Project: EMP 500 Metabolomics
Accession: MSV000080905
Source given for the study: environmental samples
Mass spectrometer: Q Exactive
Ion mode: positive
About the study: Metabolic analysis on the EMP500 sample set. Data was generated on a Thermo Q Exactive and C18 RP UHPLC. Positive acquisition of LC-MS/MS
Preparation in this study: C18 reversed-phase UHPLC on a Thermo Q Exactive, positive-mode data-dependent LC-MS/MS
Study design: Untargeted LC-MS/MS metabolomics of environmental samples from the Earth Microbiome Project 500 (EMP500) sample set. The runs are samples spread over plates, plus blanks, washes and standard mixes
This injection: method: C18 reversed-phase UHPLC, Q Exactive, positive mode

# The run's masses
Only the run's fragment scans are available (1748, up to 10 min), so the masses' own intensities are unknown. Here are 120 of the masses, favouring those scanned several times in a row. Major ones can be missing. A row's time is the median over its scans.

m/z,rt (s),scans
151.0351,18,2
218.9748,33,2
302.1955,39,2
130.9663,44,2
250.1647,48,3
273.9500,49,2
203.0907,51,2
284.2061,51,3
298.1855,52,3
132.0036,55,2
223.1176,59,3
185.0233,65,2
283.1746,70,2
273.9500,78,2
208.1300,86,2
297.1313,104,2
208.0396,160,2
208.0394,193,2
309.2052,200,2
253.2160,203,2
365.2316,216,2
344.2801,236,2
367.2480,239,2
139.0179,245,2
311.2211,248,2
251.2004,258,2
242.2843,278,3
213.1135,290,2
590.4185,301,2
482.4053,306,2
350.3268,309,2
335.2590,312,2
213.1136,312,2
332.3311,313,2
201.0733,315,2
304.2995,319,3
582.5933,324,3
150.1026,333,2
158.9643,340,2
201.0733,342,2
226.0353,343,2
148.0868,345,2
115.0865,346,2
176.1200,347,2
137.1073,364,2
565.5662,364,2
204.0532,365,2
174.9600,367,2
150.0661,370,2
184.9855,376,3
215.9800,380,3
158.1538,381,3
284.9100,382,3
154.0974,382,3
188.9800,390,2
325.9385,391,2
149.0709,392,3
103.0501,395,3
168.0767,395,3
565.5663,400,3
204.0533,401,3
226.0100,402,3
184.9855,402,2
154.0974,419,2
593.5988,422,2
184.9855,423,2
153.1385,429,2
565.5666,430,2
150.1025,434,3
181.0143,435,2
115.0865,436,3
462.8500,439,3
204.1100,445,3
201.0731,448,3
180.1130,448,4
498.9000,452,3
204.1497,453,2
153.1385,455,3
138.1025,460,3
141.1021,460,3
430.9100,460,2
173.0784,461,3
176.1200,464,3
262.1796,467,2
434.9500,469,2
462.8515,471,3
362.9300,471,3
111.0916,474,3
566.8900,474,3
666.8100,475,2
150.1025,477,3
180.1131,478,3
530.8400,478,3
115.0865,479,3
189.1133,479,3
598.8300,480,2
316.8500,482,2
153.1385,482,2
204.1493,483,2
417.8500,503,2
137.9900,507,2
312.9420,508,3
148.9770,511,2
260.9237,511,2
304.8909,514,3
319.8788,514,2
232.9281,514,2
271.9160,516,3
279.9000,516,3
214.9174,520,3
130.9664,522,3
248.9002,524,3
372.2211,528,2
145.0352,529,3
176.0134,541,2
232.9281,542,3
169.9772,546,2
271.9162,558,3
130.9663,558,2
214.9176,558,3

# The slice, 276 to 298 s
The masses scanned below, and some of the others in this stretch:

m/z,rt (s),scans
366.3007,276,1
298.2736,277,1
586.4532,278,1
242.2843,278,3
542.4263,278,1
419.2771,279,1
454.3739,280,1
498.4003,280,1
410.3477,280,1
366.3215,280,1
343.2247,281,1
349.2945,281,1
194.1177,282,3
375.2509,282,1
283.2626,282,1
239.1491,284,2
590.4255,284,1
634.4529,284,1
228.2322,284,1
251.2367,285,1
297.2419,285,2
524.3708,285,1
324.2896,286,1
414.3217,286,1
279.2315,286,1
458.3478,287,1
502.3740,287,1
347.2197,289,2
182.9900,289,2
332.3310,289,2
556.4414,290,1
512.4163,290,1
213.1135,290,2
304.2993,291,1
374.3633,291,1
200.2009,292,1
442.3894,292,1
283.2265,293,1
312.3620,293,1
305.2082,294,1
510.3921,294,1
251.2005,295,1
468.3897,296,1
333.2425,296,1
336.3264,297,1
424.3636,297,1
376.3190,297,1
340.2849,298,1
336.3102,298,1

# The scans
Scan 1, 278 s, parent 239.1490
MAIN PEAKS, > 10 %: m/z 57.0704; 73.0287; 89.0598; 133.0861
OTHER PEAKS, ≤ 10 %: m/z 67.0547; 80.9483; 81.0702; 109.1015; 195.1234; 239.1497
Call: The ion is C10H23O6+. Class: Organooxygen compounds. Possibly formed in the source.
Peak formulas, by exact mass:
m/z 239.1497 C10H23O6+ precursor
m/z 195.1234 C8H19O5+ (C2H4O lost)
m/z 133.0861 C6H13O3+
m/z 109.1015 C8H13+
m/z 89.0598 C4H9O2+
m/z 81.0702 C6H9+
m/z 73.0287 C3H5O2+
m/z 67.0547 C5H7+
m/z 57.0704 C4H9+

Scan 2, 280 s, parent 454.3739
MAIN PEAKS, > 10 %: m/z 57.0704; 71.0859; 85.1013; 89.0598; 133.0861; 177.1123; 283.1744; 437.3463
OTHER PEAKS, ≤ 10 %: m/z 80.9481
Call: Tentatively CCCCCCCCCCCOCCOCCOCCOCCOCCOCCO or a related isomer (C23H48O7, [M+NH4]+). Class: Organooxygen compounds.
Peak formulas, by exact mass:
m/z 437.3463 C23H49O7+ (NH3 lost)
m/z 283.1744 C12H27O7+
m/z 177.1123 C8H17O4+
m/z 133.0861 C6H13O3+
m/z 89.0598 C4H9O2+
m/z 85.1013 C6H13+
m/z 71.0859 C5H11+
m/z 57.0704 C4H9+

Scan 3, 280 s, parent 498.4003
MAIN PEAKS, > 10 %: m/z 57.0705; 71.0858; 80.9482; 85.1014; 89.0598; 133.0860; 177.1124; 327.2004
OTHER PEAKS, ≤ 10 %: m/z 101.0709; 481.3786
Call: Tentatively CCCCCCCCCCCOCCOCCOCCOCCOCCOCCOCCO or a related isomer (C25H52O8, [M+NH4]+).
Peak formulas, by exact mass:
m/z 327.2004 C14H31O8+
m/z 177.1124 C8H17O4+
m/z 133.0860 C6H13O3+
m/z 89.0598 C4H9O2+
m/z 85.1014 C6H13+
m/z 71.0858 C5H11+
m/z 57.0705 C4H9+

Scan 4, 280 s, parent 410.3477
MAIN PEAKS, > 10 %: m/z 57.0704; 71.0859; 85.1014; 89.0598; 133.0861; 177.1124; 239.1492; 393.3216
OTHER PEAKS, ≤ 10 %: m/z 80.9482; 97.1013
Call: Tentatively 2-[2-[2-[2-(2-undecoxyethoxy)ethoxy]ethoxy]ethoxy]ethanol, CCCCCCCCCCCOCCOCCOCCOCCOCCO or a related isomer (C21H44O6, [M+NH4]+). Class: Organooxygen compounds.
Peak formulas, by exact mass:
m/z 393.3216 C21H45O6+ (NH3 lost)
m/z 239.1492 C10H23O6+
m/z 97.1013 C7H13+
m/z 85.1014 C6H13+
m/z 71.0859 C5H11+
m/z 57.0704 C4H9+

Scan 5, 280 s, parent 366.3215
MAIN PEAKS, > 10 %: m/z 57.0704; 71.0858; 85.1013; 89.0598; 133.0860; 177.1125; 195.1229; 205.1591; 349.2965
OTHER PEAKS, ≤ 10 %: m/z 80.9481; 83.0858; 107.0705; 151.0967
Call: Ion C19H44NO5+, likely [M+NH4]+ of C19H40O5; structure open. Class: Organooxygen compounds.
Peak formulas, by exact mass:
m/z 349.2965 C19H41O5+ (NH3 lost)
m/z 195.1229 C8H19O5+
m/z 151.0967 C6H15O4+
m/z 107.0705 C4H11O3+
m/z 85.1013 C6H13+
m/z 83.0858 C6H11+
m/z 71.0858 C5H11+
m/z 57.0704 C4H9+
Candidates for C19H40O5 [M+NH4]+, with the chance of each:
2-[2-[2-(2-undecoxyethoxy)ethoxy]ethoxy]ethanol, CCCCCCCCCCCOCCOCCOCCOCCO, p=0.49
none of these, p=0.51

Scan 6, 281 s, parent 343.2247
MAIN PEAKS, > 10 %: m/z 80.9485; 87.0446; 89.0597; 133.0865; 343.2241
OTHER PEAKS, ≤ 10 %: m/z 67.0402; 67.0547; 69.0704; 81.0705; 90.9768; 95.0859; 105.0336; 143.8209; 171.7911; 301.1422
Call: Ion C20H32NaO3+, likely [M+Na]+ of C20H32O3; structure open.
Peak formulas, by exact mass:
m/z 343.2241 C20H32NaO3+ precursor
m/z 105.0336 C7H5O+
m/z 95.0859 C7H11+
m/z 87.0446 C4H7O2+
m/z 81.0705 C6H9+
m/z 69.0704 C5H9+
m/z 67.0547 C5H7+
Candidates for C20H32O3 [M+Na]+, with the chance of each:
CC(CC=C1C(C)C(=O)CC2C(C)(C)CCCC12C)CC(=O)O, p=0.10
vigulariol, C=C1CCC(C(C)C)C2C1C1CC(C)(O)C3CCC(C)(O3)C2O1, p=0.03
none of these, p=0.87

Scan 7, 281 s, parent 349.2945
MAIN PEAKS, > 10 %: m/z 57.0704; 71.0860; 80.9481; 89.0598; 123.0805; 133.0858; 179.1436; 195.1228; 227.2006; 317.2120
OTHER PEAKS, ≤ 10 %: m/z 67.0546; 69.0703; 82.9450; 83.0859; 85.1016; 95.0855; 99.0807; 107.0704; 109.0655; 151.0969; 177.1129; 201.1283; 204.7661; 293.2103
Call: Elutes with scan 5, and the two masses fit one molecule, C19H40O5, as [M+NH4]+ there and [M+H]+ here. Tentatively 2-[2-[2-(2-undecoxyethoxy)ethoxy]ethoxy]ethanol, CCCCCCCCCCCOCCOCCOCCOCCO or a related isomer (C19H40O5, [M+H]+).
Peak formulas, by exact mass:
m/z 195.1228 C8H19O5+
m/z 179.1436 C12H19O+
m/z 151.0969 C6H15O4+
m/z 123.0805 C8H11O+
m/z 109.0655 C7H9O+
m/z 107.0704 C4H11O3+
m/z 99.0807 C6H11O+
m/z 95.0855 C7H11+
m/z 85.1016 C6H13+
m/z 83.0859 C6H11+
m/z 71.0860 C5H11+
m/z 69.0703 C5H9+
m/z 67.0546 C5H7+
m/z 57.0704 C4H9+

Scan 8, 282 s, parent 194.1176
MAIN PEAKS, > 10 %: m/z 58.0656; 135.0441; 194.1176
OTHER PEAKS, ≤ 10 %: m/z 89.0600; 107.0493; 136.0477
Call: Ion C11H16NO2+, likely [M]+ of C11H16NO2; structure open.
Peak formulas, by exact mass:
m/z 194.1176 C11H16NO2+ precursor
m/z 135.0441 C8H7O2+ (C3H9N lost)
m/z 107.0493 C7H7O+ (C4H9NO lost)
m/z 58.0656 C3H8N+
Candidates for C11H16NO2 [M]+, with the chance of each:
(4-carboxyphenyl)methyl-trimethylazanium, C[N+](C)(C)Cc1ccc(C(=O)O)cc1, p=0.57
(3-carboxyphenyl)methyl-trimethylazanium, C[N+](C)(C)Cc1cccc(C(=O)O)c1, p=0.06
none of these, p=0.37

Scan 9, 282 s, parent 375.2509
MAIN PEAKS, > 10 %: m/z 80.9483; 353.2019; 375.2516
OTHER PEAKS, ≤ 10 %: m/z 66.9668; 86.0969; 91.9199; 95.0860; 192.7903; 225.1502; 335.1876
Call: Fragments with one fitting formula: 95.0860 C7H11+, 86.0969 C5H12N+.

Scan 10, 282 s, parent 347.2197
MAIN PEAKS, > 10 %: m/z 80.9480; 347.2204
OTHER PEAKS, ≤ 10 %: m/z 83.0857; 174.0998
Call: Ion formula probably C21H31O4+. This scan alone may not settle the call.

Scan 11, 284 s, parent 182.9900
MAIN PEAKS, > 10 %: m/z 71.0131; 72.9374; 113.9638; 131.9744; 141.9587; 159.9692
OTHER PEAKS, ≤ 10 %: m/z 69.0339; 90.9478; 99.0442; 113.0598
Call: Reads as inorganic or metal-containing ion. This scan alone may not settle the call.

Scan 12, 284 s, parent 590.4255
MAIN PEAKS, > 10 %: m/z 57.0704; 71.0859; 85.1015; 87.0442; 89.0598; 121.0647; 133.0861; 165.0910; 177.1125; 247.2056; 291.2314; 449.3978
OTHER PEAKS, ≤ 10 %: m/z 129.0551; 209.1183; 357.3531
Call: Tentatively CCCCCCCCCc1ccc(OCCOCCOCCOCCOCCOCCOCCOCCO)cc1 or a related isomer (C31H56O9, [M+NH4]+). Class: Phenol ethers.
Peak formulas, by exact mass:
m/z 449.3978 C29H53O3+
m/z 291.2314 C19H31O2+
m/z 247.2056 C17H27O+
m/z 209.1183 C12H17O3+
m/z 165.0910 C10H13O2+
m/z 129.0551 C6H9O3+
m/z 121.0647 C8H9O+
m/z 87.0442 C4H7O2+
m/z 85.1015 C6H13+
m/z 71.0859 C5H11+
m/z 57.0704 C4H9+
Candidates for C31H56O9 [M+NH4]+, with the chance of each:
CCCCCCCCCc1ccc(OCCOCCOCCOCCOCCOCCOCCOCCO)cc1, p=0.42
CCCCCCC(C)(C)c1ccc(OCCOCCOCCOCCOCCOCCOCCOCCO)cc1, p=0.07
CCC(C)CCC(CC)c1ccc(OCCOCCOCCOCCOCCOCCOCCOCCO)cc1, p=0.03
none of these, p=0.48

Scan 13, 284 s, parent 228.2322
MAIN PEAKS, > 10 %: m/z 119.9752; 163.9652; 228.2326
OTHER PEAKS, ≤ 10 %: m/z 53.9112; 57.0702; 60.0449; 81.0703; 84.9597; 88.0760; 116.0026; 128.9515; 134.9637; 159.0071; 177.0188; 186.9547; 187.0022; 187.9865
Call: Ion formula probably C14H30NO+. This scan alone may not settle the call.

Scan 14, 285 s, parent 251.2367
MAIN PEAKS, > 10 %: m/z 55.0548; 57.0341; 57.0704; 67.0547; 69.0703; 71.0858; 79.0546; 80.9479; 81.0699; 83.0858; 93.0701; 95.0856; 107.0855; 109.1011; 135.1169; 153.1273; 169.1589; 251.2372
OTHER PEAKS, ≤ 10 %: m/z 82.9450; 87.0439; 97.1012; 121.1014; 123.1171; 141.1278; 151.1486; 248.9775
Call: Ion C17H31O+, likely [M+H]+ of C17H30O; structure open. Class: Organooxygen compounds.
Peak formulas, by exact mass:
m/z 251.2372 C17H31O+ precursor
m/z 169.1589 C11H21O+ (C6H10 lost)
m/z 153.1273 C10H17O+ (C7H14 lost)
m/z 151.1486 C11H19+
m/z 141.1278 C9H17O+
m/z 135.1169 C10H15+
m/z 123.1171 C9H15+
m/z 121.1014 C9H13+
m/z 109.1011 C8H13+
m/z 107.0855 C8H11+
m/z 97.1012 C7H13+
m/z 95.0856 C7H11+
m/z 93.0701 C7H9+
m/z 83.0858 C6H11+
m/z 81.0699 C6H9+
m/z 79.0546 C6H7+
m/z 71.0858 C5H11+
m/z 69.0703 C5H9+
m/z 67.0547 C5H7+
m/z 57.0704 C4H9+
m/z 57.0341 C3H5O+
m/z 55.0548 C4H7+
Candidates for C17H30O [M+H]+, with the chance of each:
CCCCCCCCC(=O)C=CC1CCCCC1 (in silico), p=0.11
none of these, p=0.89

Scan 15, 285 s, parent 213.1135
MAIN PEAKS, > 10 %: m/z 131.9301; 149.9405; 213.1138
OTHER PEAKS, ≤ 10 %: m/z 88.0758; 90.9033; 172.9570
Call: Reads as inorganic or metal-containing ion.

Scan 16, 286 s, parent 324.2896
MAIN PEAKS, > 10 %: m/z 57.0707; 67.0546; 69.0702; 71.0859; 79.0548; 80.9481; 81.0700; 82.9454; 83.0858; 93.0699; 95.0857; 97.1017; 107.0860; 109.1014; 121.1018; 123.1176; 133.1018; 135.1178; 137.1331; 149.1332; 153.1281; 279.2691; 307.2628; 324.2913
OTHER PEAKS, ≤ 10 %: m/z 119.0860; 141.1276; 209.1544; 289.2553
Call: Ion C20H38NO2+, likely [M+NH4]+ of C20H34O2; structure open.
Peak formulas, by exact mass:
m/z 324.2913 C20H38NO2+ precursor
m/z 307.2628 C20H35O2+ (NH3 lost)
m/z 279.2691 C19H35O+ (CH3NO lost)
m/z 209.1544 C13H21O2+
m/z 153.1281 C10H17O+
m/z 149.1332 C11H17+
m/z 141.1276 C9H17O+
m/z 137.1331 C10H17+
m/z 135.1178 C10H15+
m/z 133.1018 C10H13+
m/z 123.1176 C9H15+
m/z 121.1018 C9H13+
m/z 119.0860 C9H11+
m/z 109.1014 C8H13+
m/z 107.0860 C8H11+
m/z 97.1017 C7H13+
m/z 95.0857 C7H11+
m/z 93.0699 C7H9+
m/z 83.0858 C6H11+
m/z 81.0700 C6H9+
m/z 79.0548 C6H7+
m/z 71.0859 C5H11+
m/z 69.0702 C5H9+
m/z 67.0546 C5H7+
m/z 57.0707 C4H9+

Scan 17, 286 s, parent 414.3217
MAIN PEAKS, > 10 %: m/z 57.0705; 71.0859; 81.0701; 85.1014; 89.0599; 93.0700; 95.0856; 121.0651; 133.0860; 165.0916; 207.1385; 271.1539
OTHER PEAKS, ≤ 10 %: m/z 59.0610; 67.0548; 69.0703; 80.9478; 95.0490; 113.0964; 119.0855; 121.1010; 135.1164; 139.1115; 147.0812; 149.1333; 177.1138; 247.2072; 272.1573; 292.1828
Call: Tentatively nonoxynol 4, CCCCCCCCCc1ccc(OCCOCCOCCOCCO)cc1 or a related isomer (C23H40O5, [M+NH4]+).
Peak formulas, by exact mass:
m/z 271.1539 C14H23O5+
m/z 207.1385 C13H19O2+
m/z 165.0916 C10H13O2+
m/z 149.1333 C11H17+
m/z 147.0812 C10H11O+
m/z 139.1115 C9H15O+
m/z 135.1164 C10H15+
m/z 121.1010 C9H13+
m/z 121.0651 C8H9O+
m/z 119.0855 C9H11+
m/z 113.0964 C7H13O+
m/z 95.0856 C7H11+
m/z 95.0490 C6H7O+
m/z 93.0700 C7H9+
m/z 85.1014 C6H13+
m/z 81.0701 C6H9+
m/z 71.0859 C5H11+
m/z 69.0703 C5H9+
m/z 67.0548 C5H7+
m/z 57.0705 C4H9+

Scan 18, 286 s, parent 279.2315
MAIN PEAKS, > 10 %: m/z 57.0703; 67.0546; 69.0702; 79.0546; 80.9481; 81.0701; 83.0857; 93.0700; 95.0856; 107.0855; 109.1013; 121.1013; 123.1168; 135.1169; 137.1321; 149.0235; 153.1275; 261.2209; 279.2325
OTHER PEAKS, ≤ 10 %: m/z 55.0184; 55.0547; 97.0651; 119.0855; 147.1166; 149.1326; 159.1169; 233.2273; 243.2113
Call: The ion is C18H31O2+. Class: Fatty Acyls.
Peak formulas, by exact mass:
m/z 279.2325 C18H31O2+ precursor
m/z 261.2209 C18H29O+ (H2O lost)
m/z 243.2113 C18H27+ (2 H2O lost)
m/z 233.2273 C17H29+ (CH2O2 lost)
m/z 153.1275 C10H17O+
m/z 149.1326 C11H17+
m/z 147.1166 C11H15+
m/z 137.1321 C10H17+
m/z 135.1169 C10H15+
m/z 123.1168 C9H15+
m/z 121.1013 C9H13+
m/z 119.0855 C9H11+
m/z 109.1013 C8H13+
m/z 107.0855 C8H11+
m/z 97.0651 C6H9O+
m/z 95.0856 C7H11+
m/z 93.0700 C7H9+
m/z 83.0857 C6H11+
m/z 81.0701 C6H9+
m/z 79.0546 C6H7+
m/z 69.0702 C5H9+
m/z 67.0546 C5H7+
m/z 57.0703 C4H9+
m/z 55.0547 C4H7+
m/z 55.0184 C3H3O+

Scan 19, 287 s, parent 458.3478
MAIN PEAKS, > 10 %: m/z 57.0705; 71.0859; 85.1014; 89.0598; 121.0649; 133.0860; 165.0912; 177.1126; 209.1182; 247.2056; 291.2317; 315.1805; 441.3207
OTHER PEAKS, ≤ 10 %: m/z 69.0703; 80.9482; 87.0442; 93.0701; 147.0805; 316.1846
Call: Ion C25H48NO6+, likely [M+NH4]+ of C25H44O6; structure open.
Peak formulas, by exact mass:
m/z 441.3207 C25H45O6+ (NH3 lost)
m/z 315.1805 C16H27O6+
m/z 247.2056 C17H27O+
m/z 209.1182 C12H17O3+
m/z 165.0912 C10H13O2+
m/z 147.0805 C10H11O+
m/z 121.0649 C8H9O+
m/z 93.0701 C7H9+
m/z 87.0442 C4H7O2+
m/z 85.1014 C6H13+
m/z 71.0859 C5H11+
m/z 69.0703 C5H9+
m/z 57.0705 C4H9+
Candidates for C25H44O6 [M+NH4]+, with the chance of each:
CCCCCCC(C)(C)c1ccc(OCCOCCOCCOCCOCCO)cc1, p=0.28
CCCCCCCCCc1ccc(OCCOCCOCCOCCOCCO)cc1, p=0.14
none of these, p=0.58

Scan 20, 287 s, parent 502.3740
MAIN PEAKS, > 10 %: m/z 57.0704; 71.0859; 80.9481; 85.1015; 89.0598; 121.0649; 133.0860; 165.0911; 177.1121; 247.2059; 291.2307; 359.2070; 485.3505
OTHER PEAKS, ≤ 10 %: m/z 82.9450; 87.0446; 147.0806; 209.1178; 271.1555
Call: Ion C27H52NO7+, likely [M+NH4]+ of C27H48O7; structure open. Class: Benzene and substituted derivatives.
Peak formulas, by exact mass:
m/z 485.3505 C27H49O7+ (NH3 lost)
m/z 359.2070 C18H31O7+
m/z 271.1555 C14H23O5+
m/z 247.2059 C17H27O+
m/z 209.1178 C12H17O3+
m/z 165.0911 C10H13O2+
m/z 147.0806 C10H11O+
m/z 121.0649 C8H9O+
m/z 87.0446 C4H7O2+
m/z 85.1015 C6H13+
m/z 71.0859 C5H11+
m/z 57.0704 C4H9+
Candidates for C27H48O7 [M+NH4]+, with the chance of each:
CCCCCCC(C)(C)c1ccc(OCCOCCOCCOCCOCCOCCO)cc1, p=0.21
CCCCCCCCCc1ccc(OCCOCCOCCOCCOCCOCCO)cc1, p=0.14
none of these, p=0.65

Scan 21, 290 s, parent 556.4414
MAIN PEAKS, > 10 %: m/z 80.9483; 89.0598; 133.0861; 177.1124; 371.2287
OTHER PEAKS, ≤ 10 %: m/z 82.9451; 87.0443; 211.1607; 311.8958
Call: Likely Octaethylene glycol monododecyl ether, CCCCCCCCCCCCOCCOCCOCCOCCOCCOCCOCCOCCO or a close isomer (C28H58O9, [M+NH4]+). Class: Organooxygen compounds.
Peak formulas, by exact mass:
m/z 371.2287 C16H35O9+
m/z 177.1124 C8H17O4+
m/z 133.0861 C6H13O3+
m/z 89.0598 C4H9O2+
m/z 87.0443 C4H7O2+

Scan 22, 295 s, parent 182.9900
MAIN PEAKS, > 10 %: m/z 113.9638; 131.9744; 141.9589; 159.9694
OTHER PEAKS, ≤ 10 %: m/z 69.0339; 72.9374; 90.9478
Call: Reads as inorganic or metal-containing ion. This scan alone may not settle the call.

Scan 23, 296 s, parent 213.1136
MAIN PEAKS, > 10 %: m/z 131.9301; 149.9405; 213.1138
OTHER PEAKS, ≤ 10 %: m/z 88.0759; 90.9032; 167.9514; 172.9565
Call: Reads as inorganic or metal-containing ion.

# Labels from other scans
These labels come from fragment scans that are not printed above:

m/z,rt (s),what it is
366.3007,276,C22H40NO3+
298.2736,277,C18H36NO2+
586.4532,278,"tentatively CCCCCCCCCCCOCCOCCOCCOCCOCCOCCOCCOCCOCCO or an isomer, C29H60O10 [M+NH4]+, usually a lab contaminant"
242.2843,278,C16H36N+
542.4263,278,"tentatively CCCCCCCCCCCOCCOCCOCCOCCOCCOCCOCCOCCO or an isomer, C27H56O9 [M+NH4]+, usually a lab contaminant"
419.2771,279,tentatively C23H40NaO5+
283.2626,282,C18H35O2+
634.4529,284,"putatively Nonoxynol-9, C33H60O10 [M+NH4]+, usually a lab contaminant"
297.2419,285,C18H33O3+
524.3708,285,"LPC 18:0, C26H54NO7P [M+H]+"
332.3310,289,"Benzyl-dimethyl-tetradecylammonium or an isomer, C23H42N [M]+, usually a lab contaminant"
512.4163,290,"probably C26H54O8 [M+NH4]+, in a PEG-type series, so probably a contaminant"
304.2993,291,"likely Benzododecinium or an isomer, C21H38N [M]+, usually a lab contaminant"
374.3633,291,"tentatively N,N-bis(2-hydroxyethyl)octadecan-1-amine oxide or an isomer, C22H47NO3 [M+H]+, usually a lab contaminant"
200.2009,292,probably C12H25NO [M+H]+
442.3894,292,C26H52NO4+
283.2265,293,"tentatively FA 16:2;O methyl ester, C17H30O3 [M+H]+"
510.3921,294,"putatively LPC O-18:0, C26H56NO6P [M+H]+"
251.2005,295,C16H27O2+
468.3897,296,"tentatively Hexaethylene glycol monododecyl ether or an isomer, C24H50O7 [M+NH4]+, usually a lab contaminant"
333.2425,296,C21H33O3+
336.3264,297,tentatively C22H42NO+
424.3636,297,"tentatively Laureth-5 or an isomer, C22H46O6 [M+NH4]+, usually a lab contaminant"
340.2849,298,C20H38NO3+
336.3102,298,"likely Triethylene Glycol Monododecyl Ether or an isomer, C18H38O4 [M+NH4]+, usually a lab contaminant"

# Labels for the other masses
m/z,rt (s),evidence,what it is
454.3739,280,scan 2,"tentatively CCCCCCCCCCCOCCOCCOCCOCCOCCOCCO or an isomer, C23H48O7 [M+NH4]+, usually a lab contaminant"
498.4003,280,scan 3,"tentatively CCCCCCCCCCCOCCOCCOCCOCCOCCOCCOCCO or an isomer, C25H52O8 [M+NH4]+, usually a lab contaminant"
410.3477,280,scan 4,"tentatively 2-[2-[2-[2-(2-undecoxyethoxy)ethoxy]ethoxy]ethoxy]ethanol or an isomer, C21H44O6 [M+NH4]+, usually a lab contaminant"
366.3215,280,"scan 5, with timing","probably [M+NH4]+ of the molecule that gives 349.2945 (C19H40O5), usually a lab contaminant"
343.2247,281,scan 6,probably C20H32O3 [M+Na]+
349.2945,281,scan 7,"tentatively 2-[2-[2-(2-undecoxyethoxy)ethoxy]ethoxy]ethanol or an isomer, C19H40O5 [M+H]+, usually a lab contaminant"
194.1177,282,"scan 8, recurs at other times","probably C11H16NO2 [M]+ (perhaps background, or a peak's tail)"
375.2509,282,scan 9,not assigned
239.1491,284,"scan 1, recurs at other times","C10H23O6+ (perhaps background, or a peak's tail)"
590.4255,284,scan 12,"tentatively CCCCCCCCCc1ccc(OCCOCCOCCOCCOCCOCCOCCOCCO)cc1 or an isomer, C31H56O9 [M+NH4]+, usually a lab contaminant"
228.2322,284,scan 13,tentatively C14H30NO+
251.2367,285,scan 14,probably C17H30O [M+H]+
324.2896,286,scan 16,probably C20H34O2 [M+NH4]+
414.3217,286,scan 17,"tentatively nonoxynol 4 or an isomer, C23H40O5 [M+NH4]+, usually a lab contaminant"
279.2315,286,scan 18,C18H31O2+
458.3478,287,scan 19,probably C25H44O6 [M+NH4]+
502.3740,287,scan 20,probably C27H48O7 [M+NH4]+
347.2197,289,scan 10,tentatively C21H31O4+
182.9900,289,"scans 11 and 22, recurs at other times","probably an inorganic or metal-containing ion (perhaps background, or a peak's tail)"
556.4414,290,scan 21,"likely Octaethylene glycol monododecyl ether or an isomer, C28H58O9 [M+NH4]+, usually a lab contaminant"
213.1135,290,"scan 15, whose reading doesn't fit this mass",not assigned
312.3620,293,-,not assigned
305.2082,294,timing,probably [M+Na]+ of the molecule that gives 283.2265 (tentatively FA 16:2;O methyl ester)
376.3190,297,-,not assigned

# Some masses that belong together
- At 281 s, 2 masses probably come from one molecule, tentatively 2-[2-[2-(2-undecoxyethoxy)ethoxy]ethoxy]ethanol or an isomer (C19H40O5), usually a lab contaminant: 349.2945 [M+H]+ and 366.3215 [M+NH4]+.
- At 293 s, 2 masses probably come from one molecule, tentatively FA 16:2;O methyl ester (C17H30O3): 283.2265 [M+H]+ and 305.2082 [M+Na]+.